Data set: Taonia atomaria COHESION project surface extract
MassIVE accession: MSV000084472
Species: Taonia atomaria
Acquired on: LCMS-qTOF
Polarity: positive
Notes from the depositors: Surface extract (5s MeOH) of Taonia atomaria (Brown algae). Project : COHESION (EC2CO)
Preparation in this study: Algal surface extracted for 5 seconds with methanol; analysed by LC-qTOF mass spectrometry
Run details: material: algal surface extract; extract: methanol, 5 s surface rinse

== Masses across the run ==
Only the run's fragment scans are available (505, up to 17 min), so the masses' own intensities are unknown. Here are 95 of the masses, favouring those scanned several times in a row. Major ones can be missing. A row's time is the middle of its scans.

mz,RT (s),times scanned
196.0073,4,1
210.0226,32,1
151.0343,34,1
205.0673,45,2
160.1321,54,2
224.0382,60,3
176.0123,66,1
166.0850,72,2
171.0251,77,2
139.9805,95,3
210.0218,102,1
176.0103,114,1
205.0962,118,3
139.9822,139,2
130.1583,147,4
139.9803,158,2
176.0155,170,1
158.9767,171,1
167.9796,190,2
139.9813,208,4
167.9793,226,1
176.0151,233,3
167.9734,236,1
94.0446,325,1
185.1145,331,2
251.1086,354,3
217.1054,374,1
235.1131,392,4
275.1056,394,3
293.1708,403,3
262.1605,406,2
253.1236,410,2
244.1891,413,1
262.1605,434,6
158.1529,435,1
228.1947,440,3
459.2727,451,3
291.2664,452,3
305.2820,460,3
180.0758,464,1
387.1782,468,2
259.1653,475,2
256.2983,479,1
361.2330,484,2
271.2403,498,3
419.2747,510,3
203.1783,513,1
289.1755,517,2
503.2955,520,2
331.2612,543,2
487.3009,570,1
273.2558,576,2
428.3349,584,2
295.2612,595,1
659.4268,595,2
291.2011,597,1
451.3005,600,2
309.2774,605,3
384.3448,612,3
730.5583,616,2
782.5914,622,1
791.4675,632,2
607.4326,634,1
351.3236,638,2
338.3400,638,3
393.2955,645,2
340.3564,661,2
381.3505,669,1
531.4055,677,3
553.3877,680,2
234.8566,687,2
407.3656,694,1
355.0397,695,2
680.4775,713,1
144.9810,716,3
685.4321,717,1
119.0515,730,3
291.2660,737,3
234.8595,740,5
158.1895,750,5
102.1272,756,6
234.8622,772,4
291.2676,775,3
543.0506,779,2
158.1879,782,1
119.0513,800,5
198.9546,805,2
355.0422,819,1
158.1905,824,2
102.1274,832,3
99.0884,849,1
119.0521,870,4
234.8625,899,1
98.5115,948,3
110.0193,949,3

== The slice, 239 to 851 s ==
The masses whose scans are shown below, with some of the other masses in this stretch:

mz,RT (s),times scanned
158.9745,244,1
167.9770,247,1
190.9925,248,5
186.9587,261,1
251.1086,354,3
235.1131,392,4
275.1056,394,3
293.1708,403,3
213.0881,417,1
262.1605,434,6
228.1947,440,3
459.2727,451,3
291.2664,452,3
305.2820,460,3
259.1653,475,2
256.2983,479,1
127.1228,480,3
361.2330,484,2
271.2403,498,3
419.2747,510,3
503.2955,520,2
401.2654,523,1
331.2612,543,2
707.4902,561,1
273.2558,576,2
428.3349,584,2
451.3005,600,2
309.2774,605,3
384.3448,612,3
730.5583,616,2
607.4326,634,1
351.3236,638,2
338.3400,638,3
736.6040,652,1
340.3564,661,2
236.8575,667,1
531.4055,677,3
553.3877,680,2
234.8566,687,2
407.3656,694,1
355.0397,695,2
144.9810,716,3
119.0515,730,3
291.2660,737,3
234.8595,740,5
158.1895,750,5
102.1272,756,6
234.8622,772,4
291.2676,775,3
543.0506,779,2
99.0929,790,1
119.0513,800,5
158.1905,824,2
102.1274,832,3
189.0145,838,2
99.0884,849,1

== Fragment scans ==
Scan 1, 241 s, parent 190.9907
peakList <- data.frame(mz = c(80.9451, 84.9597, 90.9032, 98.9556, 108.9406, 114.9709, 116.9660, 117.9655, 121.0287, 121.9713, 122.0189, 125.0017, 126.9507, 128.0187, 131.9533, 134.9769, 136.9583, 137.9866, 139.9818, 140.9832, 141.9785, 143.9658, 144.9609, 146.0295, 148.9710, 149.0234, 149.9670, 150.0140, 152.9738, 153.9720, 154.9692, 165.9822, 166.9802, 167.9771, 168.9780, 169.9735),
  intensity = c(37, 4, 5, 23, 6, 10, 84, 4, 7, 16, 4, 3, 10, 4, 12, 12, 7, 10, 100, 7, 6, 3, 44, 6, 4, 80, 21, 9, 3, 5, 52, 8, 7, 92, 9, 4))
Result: Likely calcium adduct ion: CaC4H9NO3S+. (p = 0.61)

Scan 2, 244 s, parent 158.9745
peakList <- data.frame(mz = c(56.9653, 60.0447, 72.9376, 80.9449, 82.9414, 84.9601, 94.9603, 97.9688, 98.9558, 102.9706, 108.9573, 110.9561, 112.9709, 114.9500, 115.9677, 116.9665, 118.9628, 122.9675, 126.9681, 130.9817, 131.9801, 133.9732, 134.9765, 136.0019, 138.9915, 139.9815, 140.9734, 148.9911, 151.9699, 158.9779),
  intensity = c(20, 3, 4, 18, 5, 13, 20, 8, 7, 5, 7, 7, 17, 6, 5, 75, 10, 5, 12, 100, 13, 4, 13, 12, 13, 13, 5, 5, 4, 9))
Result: Likely inorganic or metal-containing ion. (p = 0.80)

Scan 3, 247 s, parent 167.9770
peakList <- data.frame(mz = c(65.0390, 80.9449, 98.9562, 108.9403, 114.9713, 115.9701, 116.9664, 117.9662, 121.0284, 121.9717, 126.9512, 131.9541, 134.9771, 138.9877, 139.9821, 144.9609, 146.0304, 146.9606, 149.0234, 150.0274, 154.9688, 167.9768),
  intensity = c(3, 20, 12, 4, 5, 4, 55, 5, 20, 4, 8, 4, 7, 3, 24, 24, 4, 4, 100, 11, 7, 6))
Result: Likely inorganic or metal-containing ion. A better scan would help confirm this. (p = 0.64)

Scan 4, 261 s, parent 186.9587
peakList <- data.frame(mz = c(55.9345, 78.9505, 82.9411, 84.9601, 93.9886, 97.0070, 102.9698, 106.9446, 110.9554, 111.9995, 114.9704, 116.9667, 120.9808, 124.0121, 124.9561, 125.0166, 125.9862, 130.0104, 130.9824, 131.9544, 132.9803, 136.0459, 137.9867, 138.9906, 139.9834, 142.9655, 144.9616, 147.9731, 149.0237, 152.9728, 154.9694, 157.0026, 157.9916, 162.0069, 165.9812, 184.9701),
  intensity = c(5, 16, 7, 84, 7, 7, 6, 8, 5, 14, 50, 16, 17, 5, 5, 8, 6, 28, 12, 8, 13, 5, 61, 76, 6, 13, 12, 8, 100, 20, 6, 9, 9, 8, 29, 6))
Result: Likely inorganic or metal-containing ion. (p = 0.80)

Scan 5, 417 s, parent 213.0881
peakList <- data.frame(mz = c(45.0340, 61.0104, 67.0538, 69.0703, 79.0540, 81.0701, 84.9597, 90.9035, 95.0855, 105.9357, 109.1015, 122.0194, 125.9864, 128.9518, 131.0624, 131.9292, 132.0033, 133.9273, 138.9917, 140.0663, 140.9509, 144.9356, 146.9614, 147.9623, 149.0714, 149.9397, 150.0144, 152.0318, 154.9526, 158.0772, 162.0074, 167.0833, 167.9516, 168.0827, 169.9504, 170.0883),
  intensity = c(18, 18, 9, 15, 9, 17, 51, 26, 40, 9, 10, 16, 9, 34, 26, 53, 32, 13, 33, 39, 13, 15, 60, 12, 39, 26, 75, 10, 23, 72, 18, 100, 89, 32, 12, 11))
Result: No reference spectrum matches. No formula scored well. Precursor loses CH2O2 to 167.0833. Small ions: 109.1015 C8H13+, 95.0855 C7H11+, 81.0701 C6H9+, 69.0703 C5H9+, 45.0340 C2H5O+.

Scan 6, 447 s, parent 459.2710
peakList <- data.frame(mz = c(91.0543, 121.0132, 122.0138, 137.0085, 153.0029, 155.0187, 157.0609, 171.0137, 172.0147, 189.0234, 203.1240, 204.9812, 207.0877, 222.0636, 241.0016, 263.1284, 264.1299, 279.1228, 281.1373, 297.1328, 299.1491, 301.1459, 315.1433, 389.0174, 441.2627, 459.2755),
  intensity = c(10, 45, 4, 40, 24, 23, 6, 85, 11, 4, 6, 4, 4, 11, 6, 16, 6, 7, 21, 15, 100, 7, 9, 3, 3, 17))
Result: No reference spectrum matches. No formula scored well. Small ions: 157.0609 C6H9N2O3+, 91.0543 C7H7+.

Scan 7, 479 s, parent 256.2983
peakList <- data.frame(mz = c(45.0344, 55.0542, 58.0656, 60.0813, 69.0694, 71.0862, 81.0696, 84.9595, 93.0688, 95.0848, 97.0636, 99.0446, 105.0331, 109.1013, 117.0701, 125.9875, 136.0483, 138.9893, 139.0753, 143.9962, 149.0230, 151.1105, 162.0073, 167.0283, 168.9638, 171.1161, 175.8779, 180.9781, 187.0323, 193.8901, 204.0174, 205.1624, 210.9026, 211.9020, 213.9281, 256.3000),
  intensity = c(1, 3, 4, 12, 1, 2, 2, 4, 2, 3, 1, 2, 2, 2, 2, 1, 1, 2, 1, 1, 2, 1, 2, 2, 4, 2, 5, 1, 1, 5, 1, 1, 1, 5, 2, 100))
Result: Peaks explained: 71.0862 C5H11+, 60.0813 C3H10N+, 58.0656 C3H8N+, 55.0542 C4H7+. Ion formula probably C17H38N+.

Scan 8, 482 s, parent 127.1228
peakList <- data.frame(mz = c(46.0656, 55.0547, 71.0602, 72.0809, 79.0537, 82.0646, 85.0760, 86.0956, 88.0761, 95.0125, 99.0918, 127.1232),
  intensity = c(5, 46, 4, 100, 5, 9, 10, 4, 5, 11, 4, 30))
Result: Ion C7H15N2+, likely [M+H]+ of C7H14N2; structure open. (p = 0.86)

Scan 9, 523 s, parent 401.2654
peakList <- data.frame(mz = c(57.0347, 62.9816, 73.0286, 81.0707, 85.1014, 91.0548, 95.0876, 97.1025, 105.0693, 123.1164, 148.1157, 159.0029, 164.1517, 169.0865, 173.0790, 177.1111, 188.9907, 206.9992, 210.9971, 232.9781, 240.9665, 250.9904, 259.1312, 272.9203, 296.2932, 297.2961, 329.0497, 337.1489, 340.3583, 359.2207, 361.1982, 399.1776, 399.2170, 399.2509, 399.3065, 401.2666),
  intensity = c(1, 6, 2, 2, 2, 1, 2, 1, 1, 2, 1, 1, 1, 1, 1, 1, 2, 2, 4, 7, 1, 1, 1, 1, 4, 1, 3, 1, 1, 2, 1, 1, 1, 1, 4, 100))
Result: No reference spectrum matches. No formula scored well. Precursor loses C3H6 to 359.2207. Small ions: 123.1164 C9H15+, 91.0548 C7H7+, 85.1014 C6H13+, 81.0707 C6H9+, 73.0286 C3H5O2+.

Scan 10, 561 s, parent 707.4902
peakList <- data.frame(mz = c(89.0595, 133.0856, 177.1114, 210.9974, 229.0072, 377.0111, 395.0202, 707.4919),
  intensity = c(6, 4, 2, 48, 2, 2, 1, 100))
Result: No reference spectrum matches. Candidate ion formulas, none certain: C36H72N2O9P+, score 0.09. Small ions: 89.0595 C4H9O2+.

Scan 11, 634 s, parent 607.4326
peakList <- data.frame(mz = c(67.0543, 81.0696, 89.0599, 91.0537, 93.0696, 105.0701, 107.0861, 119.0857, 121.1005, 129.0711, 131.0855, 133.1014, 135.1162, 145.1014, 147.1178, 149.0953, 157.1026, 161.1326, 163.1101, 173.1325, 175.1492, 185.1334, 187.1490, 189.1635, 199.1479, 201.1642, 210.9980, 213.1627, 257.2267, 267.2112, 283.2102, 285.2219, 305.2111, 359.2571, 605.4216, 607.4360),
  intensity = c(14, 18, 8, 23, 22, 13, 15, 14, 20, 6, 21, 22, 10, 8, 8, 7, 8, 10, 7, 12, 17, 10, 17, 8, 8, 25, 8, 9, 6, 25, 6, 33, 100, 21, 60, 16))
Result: Fragment formulas: 305.2111 C19H29O3+, 285.2219 C20H29O+, 267.2112 C20H27+, 201.1642 C15H21+, 133.1014 C10H13+, 91.0537 C7H7+. Ion formula probably C39H59O5+.

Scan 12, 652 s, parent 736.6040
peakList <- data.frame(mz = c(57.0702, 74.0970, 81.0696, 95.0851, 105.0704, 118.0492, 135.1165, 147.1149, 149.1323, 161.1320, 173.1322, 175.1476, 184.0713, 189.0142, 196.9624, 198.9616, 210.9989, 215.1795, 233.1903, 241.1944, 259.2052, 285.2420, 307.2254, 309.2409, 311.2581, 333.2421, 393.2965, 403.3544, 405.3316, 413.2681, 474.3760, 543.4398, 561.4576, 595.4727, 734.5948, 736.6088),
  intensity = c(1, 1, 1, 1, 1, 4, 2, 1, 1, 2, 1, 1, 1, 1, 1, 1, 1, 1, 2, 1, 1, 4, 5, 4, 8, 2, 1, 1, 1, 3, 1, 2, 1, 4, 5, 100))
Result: Assigned product ions: 311.2581 C19H35O3+, 309.2409 C19H33O3+, 307.2254 C19H31O3+. Ion formula probably C44H82NO7+. (p = 0.52)

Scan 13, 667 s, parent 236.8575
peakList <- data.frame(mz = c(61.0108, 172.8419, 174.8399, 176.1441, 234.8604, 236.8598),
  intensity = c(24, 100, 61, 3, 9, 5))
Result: Likely inorganic or metal-containing ion. (p = 0.80)

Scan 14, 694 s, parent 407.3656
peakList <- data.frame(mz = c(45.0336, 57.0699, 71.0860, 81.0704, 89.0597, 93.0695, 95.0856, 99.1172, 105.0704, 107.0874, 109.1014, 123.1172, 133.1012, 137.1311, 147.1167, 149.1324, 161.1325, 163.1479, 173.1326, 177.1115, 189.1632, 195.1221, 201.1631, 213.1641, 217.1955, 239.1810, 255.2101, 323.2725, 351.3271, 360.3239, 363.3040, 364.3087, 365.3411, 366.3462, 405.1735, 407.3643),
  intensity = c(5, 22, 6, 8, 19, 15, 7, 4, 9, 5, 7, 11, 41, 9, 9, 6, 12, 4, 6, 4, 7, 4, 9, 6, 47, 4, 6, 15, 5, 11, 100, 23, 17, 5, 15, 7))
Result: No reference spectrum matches. Candidate ion formulas, none certain: C30H47+, score 0.45. Small ions: 161.1325 C12H17+, 133.1012 C10H13+, 93.0695 C7H9+, 89.0597 C4H9O2+, 57.0699 C4H9+. Possible markers: 89.0597 (polyethylene glycol unit).

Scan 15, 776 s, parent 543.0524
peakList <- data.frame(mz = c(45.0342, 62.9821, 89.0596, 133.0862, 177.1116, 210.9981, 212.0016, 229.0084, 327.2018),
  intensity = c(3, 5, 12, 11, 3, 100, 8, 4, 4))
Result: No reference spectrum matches. No formula scored well. Small ions: 133.0862 C6H13O3+, 89.0596 C4H9O2+.

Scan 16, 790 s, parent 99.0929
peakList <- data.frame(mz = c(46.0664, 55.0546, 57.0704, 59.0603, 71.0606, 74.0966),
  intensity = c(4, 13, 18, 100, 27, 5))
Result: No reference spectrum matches. No formula scored well. Small ions: 71.0606 C3H7N2+, 59.0603 C2H7N2+, 57.0704 C4H9+, 55.0546 C4H7+.

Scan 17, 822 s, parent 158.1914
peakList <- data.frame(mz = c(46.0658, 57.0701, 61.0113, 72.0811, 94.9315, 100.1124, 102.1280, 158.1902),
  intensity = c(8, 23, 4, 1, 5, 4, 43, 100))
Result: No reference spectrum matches. No formula scored well. Small ions: 102.1280 C6H16N+, 100.1124 C6H14N+, 57.0701 C4H9+, 46.0658 C2H8N+.

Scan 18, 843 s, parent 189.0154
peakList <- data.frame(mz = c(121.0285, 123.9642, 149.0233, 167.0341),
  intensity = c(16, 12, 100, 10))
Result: Ion C8H6NaO4+, likely [M+Na]+ of C8H6O4; structure open. A better scan would help confirm this. (p = 0.74).
Chance of each structure for C8H6O4 [M+Na]+: 28% Terephthalic acid, O=C(O)c1ccc(C(=O)O)cc1; 72% other

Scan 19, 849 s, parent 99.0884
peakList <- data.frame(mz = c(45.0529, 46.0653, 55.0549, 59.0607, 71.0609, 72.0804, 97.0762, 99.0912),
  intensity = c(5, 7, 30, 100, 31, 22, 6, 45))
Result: Ion C5H11N2+, likely [M+H]+ of C5H10N2; structure open. (p = 0.88)

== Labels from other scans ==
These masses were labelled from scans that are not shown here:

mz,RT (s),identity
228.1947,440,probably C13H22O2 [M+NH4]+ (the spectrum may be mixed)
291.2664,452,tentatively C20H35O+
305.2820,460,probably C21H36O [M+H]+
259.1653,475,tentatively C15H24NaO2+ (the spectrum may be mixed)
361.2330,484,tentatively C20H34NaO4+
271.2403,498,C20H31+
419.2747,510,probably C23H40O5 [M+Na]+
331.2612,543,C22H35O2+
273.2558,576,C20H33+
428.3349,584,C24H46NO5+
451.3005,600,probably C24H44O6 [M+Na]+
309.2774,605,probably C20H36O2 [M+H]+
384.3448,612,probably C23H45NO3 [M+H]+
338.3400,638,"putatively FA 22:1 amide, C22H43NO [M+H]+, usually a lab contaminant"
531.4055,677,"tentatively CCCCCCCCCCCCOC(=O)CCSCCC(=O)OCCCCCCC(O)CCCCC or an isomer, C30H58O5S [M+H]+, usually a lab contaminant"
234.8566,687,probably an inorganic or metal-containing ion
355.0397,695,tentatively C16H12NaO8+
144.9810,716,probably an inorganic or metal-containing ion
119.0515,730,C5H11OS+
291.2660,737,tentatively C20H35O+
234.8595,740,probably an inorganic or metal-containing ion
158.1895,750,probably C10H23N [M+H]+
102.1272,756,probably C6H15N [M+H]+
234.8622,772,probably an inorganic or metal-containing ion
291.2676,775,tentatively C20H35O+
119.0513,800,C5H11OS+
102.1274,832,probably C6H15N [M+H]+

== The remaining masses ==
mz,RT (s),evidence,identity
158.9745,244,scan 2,probably an inorganic or metal-containing ion
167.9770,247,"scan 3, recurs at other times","probably an inorganic or metal-containing ion (perhaps background, or a peak's tail)"
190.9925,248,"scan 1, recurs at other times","probably a calcium adduct ion (perhaps background, or a peak's tail)"
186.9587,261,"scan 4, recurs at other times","probably an inorganic or metal-containing ion (perhaps background, or a peak's tail)"
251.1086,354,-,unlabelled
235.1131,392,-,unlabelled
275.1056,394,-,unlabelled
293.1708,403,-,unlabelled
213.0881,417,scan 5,unlabelled
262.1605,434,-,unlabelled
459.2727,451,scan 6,unlabelled
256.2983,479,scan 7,tentatively C17H38N+
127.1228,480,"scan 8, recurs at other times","probably C7H14N2 [M+H]+ (perhaps background, or a peak's tail)"
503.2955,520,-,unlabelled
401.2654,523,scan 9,unlabelled
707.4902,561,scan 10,unlabelled
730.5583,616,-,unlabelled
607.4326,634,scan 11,tentatively C39H59O5+
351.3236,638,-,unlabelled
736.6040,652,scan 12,tentatively C44H82NO7+
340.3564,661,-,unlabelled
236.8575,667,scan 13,probably an inorganic or metal-containing ion
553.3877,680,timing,"probably [M+Na]+ of the molecule that gives 531.4055 (tentatively CCCCCCCCCCCCOC(=O)CCSCCC(=O)OCCCCCCC(O)CCCCC or an isomer), usually a lab contaminant"
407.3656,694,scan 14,unlabelled
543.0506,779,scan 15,unlabelled
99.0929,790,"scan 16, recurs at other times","unlabelled (perhaps background, or a peak's tail)"
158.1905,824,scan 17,unlabelled
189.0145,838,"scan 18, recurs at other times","probably C8H6O4 [M+Na]+ (perhaps background, or a peak's tail)"
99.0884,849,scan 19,probably C5H10N2 [M+H]+

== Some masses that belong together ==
- At 677 s, 2 masses probably come from one molecule, tentatively CCCCCCCCCCCCOC(=O)CCSCCC(=O)OCCCCCCC(O)CCCCC or an isomer (C30H58O5S), usually a lab contaminant: 531.4055 [M+H]+ and 553.3877 [M+Na]+.